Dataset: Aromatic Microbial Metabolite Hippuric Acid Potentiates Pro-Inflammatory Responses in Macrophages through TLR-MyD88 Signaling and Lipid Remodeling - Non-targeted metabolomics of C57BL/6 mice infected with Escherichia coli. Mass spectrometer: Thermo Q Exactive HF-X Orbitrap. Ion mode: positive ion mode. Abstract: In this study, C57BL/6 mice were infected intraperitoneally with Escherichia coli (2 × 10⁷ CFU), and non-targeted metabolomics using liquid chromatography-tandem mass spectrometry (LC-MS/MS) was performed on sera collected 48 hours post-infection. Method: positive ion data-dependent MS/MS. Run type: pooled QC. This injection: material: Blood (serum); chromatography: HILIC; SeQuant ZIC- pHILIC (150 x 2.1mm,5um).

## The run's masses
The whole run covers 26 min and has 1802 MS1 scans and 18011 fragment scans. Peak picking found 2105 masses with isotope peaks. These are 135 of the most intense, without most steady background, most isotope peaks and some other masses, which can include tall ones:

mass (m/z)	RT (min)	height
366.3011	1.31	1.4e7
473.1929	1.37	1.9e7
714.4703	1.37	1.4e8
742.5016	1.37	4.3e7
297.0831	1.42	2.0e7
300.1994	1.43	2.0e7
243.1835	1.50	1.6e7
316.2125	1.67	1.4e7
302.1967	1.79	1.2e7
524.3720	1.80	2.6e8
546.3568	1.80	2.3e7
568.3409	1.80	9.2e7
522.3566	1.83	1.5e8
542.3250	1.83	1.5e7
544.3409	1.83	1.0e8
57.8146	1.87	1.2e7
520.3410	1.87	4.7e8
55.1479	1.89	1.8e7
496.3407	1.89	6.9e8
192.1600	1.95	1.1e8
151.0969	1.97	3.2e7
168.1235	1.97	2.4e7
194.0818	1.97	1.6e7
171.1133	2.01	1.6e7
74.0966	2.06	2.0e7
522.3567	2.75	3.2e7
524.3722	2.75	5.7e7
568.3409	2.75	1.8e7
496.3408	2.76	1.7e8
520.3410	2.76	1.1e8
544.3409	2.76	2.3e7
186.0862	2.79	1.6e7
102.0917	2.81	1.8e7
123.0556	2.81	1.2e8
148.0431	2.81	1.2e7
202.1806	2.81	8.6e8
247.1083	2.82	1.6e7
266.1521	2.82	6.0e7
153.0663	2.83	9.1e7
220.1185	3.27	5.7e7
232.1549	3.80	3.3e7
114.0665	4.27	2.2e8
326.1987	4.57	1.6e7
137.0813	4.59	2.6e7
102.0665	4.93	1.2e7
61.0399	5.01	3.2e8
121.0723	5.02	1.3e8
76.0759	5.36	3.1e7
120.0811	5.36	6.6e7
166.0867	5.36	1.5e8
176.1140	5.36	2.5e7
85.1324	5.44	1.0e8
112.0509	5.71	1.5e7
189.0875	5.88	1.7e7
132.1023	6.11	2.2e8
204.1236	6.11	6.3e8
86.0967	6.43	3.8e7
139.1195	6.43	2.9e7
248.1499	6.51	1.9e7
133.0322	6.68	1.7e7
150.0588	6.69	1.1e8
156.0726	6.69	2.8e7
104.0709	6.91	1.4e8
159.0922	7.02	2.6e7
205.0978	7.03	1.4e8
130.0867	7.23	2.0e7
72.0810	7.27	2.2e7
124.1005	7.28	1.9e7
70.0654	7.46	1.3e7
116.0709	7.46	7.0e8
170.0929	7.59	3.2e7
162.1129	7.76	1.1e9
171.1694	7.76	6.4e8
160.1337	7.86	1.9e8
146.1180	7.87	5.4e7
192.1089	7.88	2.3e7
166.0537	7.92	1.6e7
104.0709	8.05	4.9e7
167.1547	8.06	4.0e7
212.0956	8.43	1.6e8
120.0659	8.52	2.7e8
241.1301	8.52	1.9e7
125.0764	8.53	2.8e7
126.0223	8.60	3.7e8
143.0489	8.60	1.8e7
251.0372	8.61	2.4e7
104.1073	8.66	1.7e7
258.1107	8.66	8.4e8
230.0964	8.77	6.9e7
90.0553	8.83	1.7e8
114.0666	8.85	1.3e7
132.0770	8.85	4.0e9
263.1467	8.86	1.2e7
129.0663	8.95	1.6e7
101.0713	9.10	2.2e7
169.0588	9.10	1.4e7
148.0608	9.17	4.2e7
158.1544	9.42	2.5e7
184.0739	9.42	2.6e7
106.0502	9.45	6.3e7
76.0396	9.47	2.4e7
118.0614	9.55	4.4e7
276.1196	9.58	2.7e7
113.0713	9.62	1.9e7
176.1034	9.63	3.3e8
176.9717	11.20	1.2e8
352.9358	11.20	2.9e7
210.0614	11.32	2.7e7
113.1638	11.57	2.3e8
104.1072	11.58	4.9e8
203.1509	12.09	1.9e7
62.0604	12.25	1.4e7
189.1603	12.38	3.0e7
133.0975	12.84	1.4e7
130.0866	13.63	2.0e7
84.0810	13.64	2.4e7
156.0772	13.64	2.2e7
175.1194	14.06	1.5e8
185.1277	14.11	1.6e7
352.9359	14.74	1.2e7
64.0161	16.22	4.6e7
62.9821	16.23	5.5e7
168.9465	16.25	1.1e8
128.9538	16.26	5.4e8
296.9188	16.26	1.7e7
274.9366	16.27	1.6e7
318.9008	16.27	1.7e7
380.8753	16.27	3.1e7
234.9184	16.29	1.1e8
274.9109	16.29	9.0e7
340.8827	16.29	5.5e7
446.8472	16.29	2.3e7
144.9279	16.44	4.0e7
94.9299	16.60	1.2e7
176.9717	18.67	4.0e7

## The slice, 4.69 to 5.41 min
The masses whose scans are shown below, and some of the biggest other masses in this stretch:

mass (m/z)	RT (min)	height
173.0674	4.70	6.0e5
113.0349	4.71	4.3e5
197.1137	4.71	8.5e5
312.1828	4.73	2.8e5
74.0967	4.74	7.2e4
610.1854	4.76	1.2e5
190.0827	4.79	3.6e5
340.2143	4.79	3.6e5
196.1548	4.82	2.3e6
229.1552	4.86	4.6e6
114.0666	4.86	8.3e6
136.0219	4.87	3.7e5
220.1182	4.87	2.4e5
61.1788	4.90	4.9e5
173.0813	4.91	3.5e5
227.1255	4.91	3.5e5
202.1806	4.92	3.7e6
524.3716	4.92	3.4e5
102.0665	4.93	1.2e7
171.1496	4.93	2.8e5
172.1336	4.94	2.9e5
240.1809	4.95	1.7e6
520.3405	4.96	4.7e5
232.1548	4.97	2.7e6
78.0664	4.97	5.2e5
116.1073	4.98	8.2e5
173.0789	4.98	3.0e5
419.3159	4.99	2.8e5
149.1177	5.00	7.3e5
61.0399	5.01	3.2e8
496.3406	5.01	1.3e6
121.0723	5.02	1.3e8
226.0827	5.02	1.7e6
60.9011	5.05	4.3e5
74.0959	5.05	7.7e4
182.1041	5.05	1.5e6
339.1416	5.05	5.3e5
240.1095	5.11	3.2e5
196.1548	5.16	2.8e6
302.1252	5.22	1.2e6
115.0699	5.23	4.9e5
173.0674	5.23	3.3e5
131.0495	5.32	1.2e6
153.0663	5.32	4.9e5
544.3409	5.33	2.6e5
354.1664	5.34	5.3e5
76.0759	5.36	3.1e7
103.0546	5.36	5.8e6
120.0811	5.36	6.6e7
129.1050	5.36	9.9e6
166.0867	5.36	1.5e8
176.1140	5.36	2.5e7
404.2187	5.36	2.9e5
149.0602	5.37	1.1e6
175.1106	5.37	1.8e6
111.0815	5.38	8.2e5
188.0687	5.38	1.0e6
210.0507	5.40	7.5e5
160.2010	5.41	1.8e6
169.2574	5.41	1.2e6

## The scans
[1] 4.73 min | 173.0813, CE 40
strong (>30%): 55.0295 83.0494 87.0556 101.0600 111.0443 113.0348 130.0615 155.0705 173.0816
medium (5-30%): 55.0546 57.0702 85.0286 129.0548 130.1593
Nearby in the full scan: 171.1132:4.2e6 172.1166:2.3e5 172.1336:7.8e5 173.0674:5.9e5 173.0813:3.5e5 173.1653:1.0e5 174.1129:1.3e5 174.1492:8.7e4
The ion is C8H13O4+. May be an in-source fragment. The spectrum may be mixed.

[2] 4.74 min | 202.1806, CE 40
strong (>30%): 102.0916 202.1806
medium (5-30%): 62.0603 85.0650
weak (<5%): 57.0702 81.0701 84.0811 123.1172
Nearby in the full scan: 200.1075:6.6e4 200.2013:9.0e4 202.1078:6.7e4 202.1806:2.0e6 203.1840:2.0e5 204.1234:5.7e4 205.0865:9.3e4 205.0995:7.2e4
[M+H]+, C11H23NO2, CC1(C)CC(O)CC(C)(C)N1CCO, 4-Hydroxy-1-(2-hydroxyethyl)-2,2,6,6-tetramethylpiperidine [level 2].
Peaks:
- 202.1806: precursor
- 123.1172: C9H15+
- 102.0916: C5H12NO+ (C6H12O lost)
- 85.0650: C5H9O+ (C6H15NO lost)
- 84.0811: C5H10N+ tetrahydropyridinium (piperidine type)
- 81.0701: C6H9+
- 62.0603: C2H8NO+ (C9H16O lost)

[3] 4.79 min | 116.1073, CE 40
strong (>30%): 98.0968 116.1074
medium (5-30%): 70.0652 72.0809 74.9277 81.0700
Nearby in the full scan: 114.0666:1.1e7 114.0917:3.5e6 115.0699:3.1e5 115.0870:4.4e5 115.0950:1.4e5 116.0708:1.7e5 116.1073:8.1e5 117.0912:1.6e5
The ion is C6H14NO+. Estimated probability 1.00.
Peaks:
- 116.1074: precursor
- 98.0968: C6H12N+ (H2O lost)
- 81.0700: C6H9+ (H2O + NH3 lost)
- 72.0809: C4H10N+ (C2H4O lost)
- 70.0652: C4H8N+ (C2H6O lost)

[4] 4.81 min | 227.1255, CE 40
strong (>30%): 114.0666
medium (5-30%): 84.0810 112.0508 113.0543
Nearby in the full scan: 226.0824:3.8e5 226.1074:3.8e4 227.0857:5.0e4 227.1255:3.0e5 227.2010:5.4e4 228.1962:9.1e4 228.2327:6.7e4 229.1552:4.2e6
The ion is C8H15N6O2+. Estimated probability 0.92.
Peaks:
- 114.0666: C4H8N3O+ (C4H7N3O lost)
- 112.0508: C4H6N3O+ (C4H9N3O lost)
- 84.0810: C5H10N+ (C3H5N5O2 lost)

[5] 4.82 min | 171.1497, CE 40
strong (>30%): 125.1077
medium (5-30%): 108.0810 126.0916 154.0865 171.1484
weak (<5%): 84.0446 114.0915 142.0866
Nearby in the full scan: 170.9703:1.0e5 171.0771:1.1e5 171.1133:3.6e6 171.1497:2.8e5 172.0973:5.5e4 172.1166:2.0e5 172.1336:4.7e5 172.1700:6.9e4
C9H19N2O+; most likely C9H18N2O as [M+H]+. No structure assigned. Estimated probability 0.80. The spectrum may be mixed.
Peaks:
- 171.1484: precursor
- 126.0916: C7H12NO+ (C2H7N lost)
- 125.1077: C7H13N2+ (C2H6O lost)
- 114.0915: C6H12NO+ (C3H7N lost)
- 108.0810: C7H10N+

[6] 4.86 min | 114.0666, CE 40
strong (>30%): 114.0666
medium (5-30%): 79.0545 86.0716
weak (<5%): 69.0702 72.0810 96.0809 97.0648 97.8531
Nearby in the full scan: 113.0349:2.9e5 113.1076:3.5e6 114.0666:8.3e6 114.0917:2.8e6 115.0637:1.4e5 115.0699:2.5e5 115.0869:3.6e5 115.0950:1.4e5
The ion is C4H8N3O+. A better scan would help confirm this.

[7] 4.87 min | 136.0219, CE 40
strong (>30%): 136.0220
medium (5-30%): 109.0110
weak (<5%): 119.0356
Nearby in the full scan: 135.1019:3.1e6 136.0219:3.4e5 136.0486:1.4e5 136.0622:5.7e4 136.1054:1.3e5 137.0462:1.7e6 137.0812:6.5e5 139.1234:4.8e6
The ion is C7H6NS+. Estimated probability 0.99.
Peaks:
- 136.0220: precursor
- 109.0110: C6H5S+ (HCN lost)

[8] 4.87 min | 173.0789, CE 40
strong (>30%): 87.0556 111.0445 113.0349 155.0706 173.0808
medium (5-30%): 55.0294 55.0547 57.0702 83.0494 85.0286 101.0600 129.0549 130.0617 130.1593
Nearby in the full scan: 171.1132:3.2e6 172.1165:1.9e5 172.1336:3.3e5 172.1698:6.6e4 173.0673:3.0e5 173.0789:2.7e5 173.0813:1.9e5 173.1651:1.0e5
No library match. No confident formula. By mass alone: 129.0549 C6H9O3+, 113.0349 C4H5N2O2+, 101.0600 C5H9O2+, 57.0702 C4H9+, 55.0294 C2H3N2+. The spectrum may be mixed.

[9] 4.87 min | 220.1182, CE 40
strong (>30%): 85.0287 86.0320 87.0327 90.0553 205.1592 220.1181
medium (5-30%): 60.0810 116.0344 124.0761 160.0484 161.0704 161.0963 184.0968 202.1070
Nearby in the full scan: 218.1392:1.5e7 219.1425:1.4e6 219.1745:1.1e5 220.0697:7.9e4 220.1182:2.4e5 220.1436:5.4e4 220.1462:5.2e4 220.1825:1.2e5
The ion is C9H18NO5+. Estimated probability 0.94. The spectrum may be mixed.
Chance of each structure:
- pantothenic acid, CC(C)(CO)C(O)C(=O)NCCC(=O)O as [M+H]+: 0.39
- Hyacinthacine c4, CC1C(O)C(O)C2C(O)C(O)C(CO)N12 as [M+H]+: 0.06
- C[N+](C)(C)CC(CC(=O)O)OC(=O)CO as [M]+: 0.03
- other: 0.52
Peaks:
- 220.1181: precursor
- 202.1070: C9H16NO4+ (H2O lost)
- 184.0968: C9H14NO3+ (2 H2O lost)
- 124.0761: C7H10NO+
- 116.0344: C4H6NO3+ (C5H12O2 lost)
- 90.0553: C3H8NO2+ (C6H10O3 lost)
- 85.0287: C4H5O2+ (C5H13NO3 lost)
- 60.0810: C3H10N+ (C6H8O5 lost)

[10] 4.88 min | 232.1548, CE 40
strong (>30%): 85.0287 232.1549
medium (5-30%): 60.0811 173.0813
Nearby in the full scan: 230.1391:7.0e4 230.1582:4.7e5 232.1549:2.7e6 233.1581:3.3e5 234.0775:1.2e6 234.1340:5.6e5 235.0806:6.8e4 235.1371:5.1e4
Lipid CAR 4:0 (C11H22NO4, [M]+), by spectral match. Compound class: acylcarnitine.
Peaks:
- 232.1549: precursor
- 173.0813: C8H13O4+ (C3H9N lost)
- 85.0287: C4H5O2+ (C7H17NO2 lost)
- 60.0811: C3H10N+ (C8H12O4 lost)

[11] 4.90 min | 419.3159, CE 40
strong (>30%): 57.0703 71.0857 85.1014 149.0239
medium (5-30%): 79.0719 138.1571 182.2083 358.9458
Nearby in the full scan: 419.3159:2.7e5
C26H43O4+; most likely C26H42O4 as [M+H]+. No structure assigned. Estimated probability 0.96. Likely class: Benzene and substituted derivatives.
Peaks:
- 149.0239: C8H5O3+
- 85.1014: C6H13+
- 71.0857: C5H11+
- 57.0703: C4H9+

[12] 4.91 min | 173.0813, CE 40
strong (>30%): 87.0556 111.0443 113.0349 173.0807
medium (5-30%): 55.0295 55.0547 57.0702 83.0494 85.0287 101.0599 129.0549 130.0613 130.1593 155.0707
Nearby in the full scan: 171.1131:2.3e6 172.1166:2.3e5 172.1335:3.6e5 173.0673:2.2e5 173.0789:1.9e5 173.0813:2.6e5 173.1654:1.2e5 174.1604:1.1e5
The ion is C8H13O4+. May be an in-source fragment. Estimated probability 0.96. The spectrum may be mixed.
Peaks:
- 173.0807: precursor
- 155.0707: C8H11O3+ (H2O lost)
- 129.0549: C6H9O3+ (C2H4O lost)
- 111.0443: C6H7O2+ (C2H6O2 lost)
- 101.0599: C5H9O2+ (C3H4O2 lost)
- 85.0287: C4H5O2+ (C4H8O2 lost)
- 83.0494: C5H7O+ (C3H6O3 lost)
- 57.0702: C4H9+ (C4H4O4 lost)
- 55.0547: C4H7+ (C4H6O4 lost)

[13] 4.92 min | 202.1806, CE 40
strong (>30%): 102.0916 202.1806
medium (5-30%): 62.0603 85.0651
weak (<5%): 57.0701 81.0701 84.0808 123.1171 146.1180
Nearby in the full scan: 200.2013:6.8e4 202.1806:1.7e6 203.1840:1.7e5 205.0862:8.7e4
[M+H]+, C11H23NO2, CC1(C)CC(O)CC(C)(C)N1CCO, 4-Hydroxy-1-(2-hydroxyethyl)-2,2,6,6-tetramethylpiperidine [level 2].
Peaks:
- 202.1806: precursor
- 146.1180: C7H16NO2+ (C4H8 lost)
- 123.1171: C9H15+
- 102.0916: C5H12NO+ (C6H12O lost)
- 85.0651: C5H9O+ (C6H15NO lost)
- 84.0808: C5H10N+ tetrahydropyridinium (piperidine type)
- 81.0701: C6H9+
- 62.0603: C2H8NO+ (C9H16O lost)

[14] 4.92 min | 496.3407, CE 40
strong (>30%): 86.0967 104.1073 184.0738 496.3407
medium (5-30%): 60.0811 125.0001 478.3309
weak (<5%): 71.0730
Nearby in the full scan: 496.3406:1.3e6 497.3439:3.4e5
Fragments are those of a lysophosphatidylcholine. Mass fits LPC 16:0, C24H50NO7P, as [M+H]+.
Peaks:
- 496.3407: precursor
- 478.3309: C24H49NO6P+ (H2O lost)
- 184.0738: C5H15NO4P+
- 125.0001: C2H6O4P+
- 104.1073: C5H14NO+
- 86.0967: C5H12N+
- 60.0811: C3H10N+

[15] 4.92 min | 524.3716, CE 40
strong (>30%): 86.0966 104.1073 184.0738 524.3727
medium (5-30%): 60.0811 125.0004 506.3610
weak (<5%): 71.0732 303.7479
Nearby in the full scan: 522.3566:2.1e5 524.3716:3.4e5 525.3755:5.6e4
[M+H]+ of LPC 18:0, C26H54NO7P (rule-based lipid annotation).
Peaks:
- 524.3727: precursor
- 506.3610: C26H53NO6P+ (H2O lost)
- 184.0738: C5H15NO4P+
- 125.0004: C2H6O4P+
- 104.1073: C5H14NO+
- 86.0966: C5H12N+
- 60.0811: C3H10N+

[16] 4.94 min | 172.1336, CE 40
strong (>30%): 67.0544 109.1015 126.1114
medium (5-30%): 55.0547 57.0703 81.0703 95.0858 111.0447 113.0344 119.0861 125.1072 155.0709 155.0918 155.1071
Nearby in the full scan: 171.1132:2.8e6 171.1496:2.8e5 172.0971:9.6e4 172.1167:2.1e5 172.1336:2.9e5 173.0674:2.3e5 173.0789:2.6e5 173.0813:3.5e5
The ion is C9H18NO2+. Estimated probability 1.00.
Peaks:
- 155.1071: C9H15O2+ (NH3 lost)
- 119.0861: C9H11+ (2 H2O + NH3 lost)
- 109.1015: C8H13+ (CH5NO2 lost)
- 95.0858: C7H11+ (C2H7NO2 lost)
- 81.0703: C6H9+ (C3H9NO2 lost)
- 67.0544: C5H7+ (C4H11NO2 lost)
- 57.0703: C4H9+ (C5H9NO2 lost)
- 55.0547: C4H7+ (C5H11NO2 lost)

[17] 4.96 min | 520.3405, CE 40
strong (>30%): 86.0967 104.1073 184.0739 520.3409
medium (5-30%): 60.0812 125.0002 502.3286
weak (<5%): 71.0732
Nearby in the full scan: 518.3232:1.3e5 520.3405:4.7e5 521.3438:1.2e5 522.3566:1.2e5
Level 3: LPC 18:2 | C26H50NO7P | [M+H]+.
Peaks:
- 520.3409: precursor
- 184.0739: C5H15NO4P+
- 125.0002: C2H6O4P+
- 104.1073: C5H14NO+
- 86.0967: C5H12N+
- 60.0812: C3H10N+

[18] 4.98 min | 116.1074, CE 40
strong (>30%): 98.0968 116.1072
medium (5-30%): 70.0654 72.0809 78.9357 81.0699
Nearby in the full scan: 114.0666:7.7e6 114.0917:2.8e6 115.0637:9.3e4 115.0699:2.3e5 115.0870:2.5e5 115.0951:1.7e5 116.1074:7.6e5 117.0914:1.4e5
The ion is C6H14NO+. Estimated probability 1.00.
Peaks:
- 116.1072: precursor
- 98.0968: C6H12N+ (H2O lost)
- 81.0699: C6H9+ (H2O + NH3 lost)
- 72.0809: C4H10N+ (C2H4O lost)
- 70.0654: C4H8N+ (C2H6O lost)

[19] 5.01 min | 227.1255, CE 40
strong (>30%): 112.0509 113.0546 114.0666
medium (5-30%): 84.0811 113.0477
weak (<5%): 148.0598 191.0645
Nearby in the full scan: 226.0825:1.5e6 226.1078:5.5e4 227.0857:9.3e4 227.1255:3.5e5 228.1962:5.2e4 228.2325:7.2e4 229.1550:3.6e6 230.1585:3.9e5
The ion is C8H15N6O2+. Estimated probability 0.92.
Peaks:
- 114.0666: C4H8N3O+ (C4H7N3O lost)
- 112.0509: C4H6N3O+ (C4H9N3O lost)
- 84.0811: C5H10N+ (C3H5N5O2 lost)

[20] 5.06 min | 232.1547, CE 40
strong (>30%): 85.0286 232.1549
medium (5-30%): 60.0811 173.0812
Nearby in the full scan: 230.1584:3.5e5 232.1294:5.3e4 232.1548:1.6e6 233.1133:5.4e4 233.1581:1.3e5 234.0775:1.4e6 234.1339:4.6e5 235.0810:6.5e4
Lipid CAR 4:0 (C11H22NO4, [M]+), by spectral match. Class: acylcarnitine.
Peaks:
- 232.1549: precursor
- 173.0812: C8H13O4+ (C3H9N lost)
- 85.0286: C4H5O2+ (C7H17NO2 lost)
- 60.0811: C3H10N+ (C8H12O4 lost)

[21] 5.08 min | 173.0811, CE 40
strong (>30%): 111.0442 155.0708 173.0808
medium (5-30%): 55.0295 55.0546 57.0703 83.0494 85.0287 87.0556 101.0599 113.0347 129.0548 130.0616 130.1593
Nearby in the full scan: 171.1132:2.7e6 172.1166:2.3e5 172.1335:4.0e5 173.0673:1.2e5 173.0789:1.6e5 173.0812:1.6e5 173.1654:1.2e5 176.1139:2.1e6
The ion is C8H13O4+. May be an in-source fragment. Estimated probability 1.00.
Peaks:
- 173.0808: precursor
- 155.0708: C8H11O3+ (H2O lost)
- 129.0548: C6H9O3+ (C2H4O lost)
- 111.0442: C6H7O2+ (C2H6O2 lost)
- 101.0599: C5H9O2+ (C3H4O2 lost)
- 85.0287: C4H5O2+ (C4H8O2 lost)
- 83.0494: C5H7O+ (C3H6O3 lost)
- 57.0703: C4H9+ (C4H4O4 lost)
- 55.0546: C4H7+ (C4H6O4 lost)

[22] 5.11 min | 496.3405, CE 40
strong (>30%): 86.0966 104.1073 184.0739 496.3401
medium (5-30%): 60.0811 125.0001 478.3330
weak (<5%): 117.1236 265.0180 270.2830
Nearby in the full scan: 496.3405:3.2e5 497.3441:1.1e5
Fragments are those of a lysophosphatidylcholine. Mass fits LPC 16:0, C24H50NO7P, as [M+H]+. The spectrum gives chain length, not branching or attachment site.
Peaks:
- 496.3401: precursor
- 184.0739: C5H15NO4P+
- 125.0001: C2H6O4P+
- 104.1073: C5H14NO+
- 86.0966: C5H12N+
- 60.0811: C3H10N+

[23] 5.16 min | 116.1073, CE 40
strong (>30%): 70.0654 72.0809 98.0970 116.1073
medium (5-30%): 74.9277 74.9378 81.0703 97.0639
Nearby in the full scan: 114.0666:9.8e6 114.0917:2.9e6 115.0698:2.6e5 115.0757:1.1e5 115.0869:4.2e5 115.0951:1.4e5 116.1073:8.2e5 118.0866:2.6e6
The ion is C6H14NO+. Estimated probability 1.00.
Peaks:
- 116.1073: precursor
- 98.0970: C6H12N+ (H2O lost)
- 81.0703: C6H9+ (H2O + NH3 lost)
- 72.0809: C4H10N+ (C2H4O lost)
- 70.0654: C4H8N+ (C2H6O lost)

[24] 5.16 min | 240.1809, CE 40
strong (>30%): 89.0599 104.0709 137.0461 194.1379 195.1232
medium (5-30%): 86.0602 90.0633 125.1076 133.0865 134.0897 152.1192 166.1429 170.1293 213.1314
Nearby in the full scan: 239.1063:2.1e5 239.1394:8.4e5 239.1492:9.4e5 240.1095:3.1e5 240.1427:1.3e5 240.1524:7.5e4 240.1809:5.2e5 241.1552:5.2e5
Ion formula probably C10H26NO5+. The call may need more than this one scan. Estimated probability 0.81.
Peaks:
- 195.1232: C8H19O5+ (C2H7N lost)
- 89.0599: C4H9O2+

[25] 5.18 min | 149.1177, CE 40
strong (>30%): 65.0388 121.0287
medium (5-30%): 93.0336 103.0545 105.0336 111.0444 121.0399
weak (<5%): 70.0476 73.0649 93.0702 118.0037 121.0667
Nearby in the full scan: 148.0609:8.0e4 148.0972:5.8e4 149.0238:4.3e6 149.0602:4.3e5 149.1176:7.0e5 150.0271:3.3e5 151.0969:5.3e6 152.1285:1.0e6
Ion formula probably C7H17O3+. The spectrum may be mixed.

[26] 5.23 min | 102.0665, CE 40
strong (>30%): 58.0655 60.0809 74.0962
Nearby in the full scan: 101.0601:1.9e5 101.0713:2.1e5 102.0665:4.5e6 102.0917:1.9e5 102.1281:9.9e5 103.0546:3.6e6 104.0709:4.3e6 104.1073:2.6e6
Ion formula probably C3H8N3O+. A better scan would help confirm this.

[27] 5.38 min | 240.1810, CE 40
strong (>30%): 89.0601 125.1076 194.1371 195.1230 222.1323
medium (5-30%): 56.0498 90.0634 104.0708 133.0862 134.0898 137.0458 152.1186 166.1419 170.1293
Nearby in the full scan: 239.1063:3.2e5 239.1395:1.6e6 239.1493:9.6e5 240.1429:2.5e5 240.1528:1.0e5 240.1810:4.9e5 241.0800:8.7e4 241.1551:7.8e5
Ion formula probably C10H26NO5+. The call may need more than this one scan.

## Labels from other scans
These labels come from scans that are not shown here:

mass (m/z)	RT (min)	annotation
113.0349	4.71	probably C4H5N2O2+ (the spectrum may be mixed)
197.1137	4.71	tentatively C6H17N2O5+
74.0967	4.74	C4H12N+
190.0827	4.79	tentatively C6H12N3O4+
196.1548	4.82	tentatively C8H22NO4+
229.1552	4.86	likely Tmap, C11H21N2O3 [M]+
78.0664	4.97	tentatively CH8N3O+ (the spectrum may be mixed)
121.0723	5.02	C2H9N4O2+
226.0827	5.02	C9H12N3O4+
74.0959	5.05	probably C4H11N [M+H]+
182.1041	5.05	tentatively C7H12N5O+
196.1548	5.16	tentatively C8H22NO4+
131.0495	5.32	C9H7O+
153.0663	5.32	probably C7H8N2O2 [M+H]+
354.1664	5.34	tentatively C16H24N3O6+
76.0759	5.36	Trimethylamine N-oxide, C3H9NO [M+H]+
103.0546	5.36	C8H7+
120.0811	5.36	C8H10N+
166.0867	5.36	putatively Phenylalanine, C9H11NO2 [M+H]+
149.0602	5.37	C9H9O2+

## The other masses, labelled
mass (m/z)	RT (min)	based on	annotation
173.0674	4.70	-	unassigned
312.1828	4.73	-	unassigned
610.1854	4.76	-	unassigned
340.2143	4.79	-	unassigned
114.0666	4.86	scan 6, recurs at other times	probably C4H8N3O+ (perhaps background, or a peak's tail)
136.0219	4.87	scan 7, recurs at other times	C7H6NS+ (perhaps background, or a peak's tail)
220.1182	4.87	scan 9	C9H18NO5+ (the spectrum may be mixed)
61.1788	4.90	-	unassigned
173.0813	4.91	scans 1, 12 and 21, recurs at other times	probably C8H13O4+ (the spectrum may be mixed) (perhaps background, or a peak's tail)
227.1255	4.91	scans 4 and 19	C8H15N6O2+
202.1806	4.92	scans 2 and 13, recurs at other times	putatively 4-Hydroxy-1-(2-hydroxyethyl)-2,2,6,6-tetramethylpiperidine, C11H23NO2 [M+H]+, usually a lab contaminant (perhaps background, or a peak's tail)
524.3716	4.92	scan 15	LPC 18:0, C26H54NO7P [M+H]+
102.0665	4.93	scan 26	tentatively C3H8N3O+
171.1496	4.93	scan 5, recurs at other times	probably C9H18N2O [M+H]+ (the spectrum may be mixed) (perhaps background, or a peak's tail)
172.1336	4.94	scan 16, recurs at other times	C9H18NO2+ (perhaps background, or a peak's tail)
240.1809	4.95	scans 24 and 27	tentatively C10H26NO5+
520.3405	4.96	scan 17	LPC 18:2, C26H50NO7P [M+H]+
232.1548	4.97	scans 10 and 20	putatively CAR 4:0, C11H22NO4 [M]+
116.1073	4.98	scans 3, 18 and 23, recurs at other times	C6H14NO+ (perhaps background, or a peak's tail)
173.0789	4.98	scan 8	unassigned
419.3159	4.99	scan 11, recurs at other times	probably C26H42O4 [M+H]+ (perhaps background, or a peak's tail)
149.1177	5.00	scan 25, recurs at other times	tentatively C7H17O3+ (the spectrum may be mixed) (perhaps background, or a peak's tail)
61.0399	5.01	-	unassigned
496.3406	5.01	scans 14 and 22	LPC 16:0, C24H50NO7P [M+H]+
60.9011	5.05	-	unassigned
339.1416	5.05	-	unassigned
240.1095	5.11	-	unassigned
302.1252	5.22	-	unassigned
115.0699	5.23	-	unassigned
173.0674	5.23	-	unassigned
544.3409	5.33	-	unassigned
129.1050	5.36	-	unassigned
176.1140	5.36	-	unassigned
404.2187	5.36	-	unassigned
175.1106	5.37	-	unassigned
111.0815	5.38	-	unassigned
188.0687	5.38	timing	probably [M+Na]+ of the molecule that gives 166.0867 (putatively Phenylalanine)
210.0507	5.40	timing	probably [M+2Na-H]+ of the molecule that gives 166.0867 (putatively Phenylalanine)
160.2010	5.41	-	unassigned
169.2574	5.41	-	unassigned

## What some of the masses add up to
- At 5.36 min, 3 masses probably come from one molecule, putatively Phenylalanine (C9H11NO2): 166.0867 [M+H]+, 188.0687 [M+Na]+ and 210.0507 [M+2Na-H]+.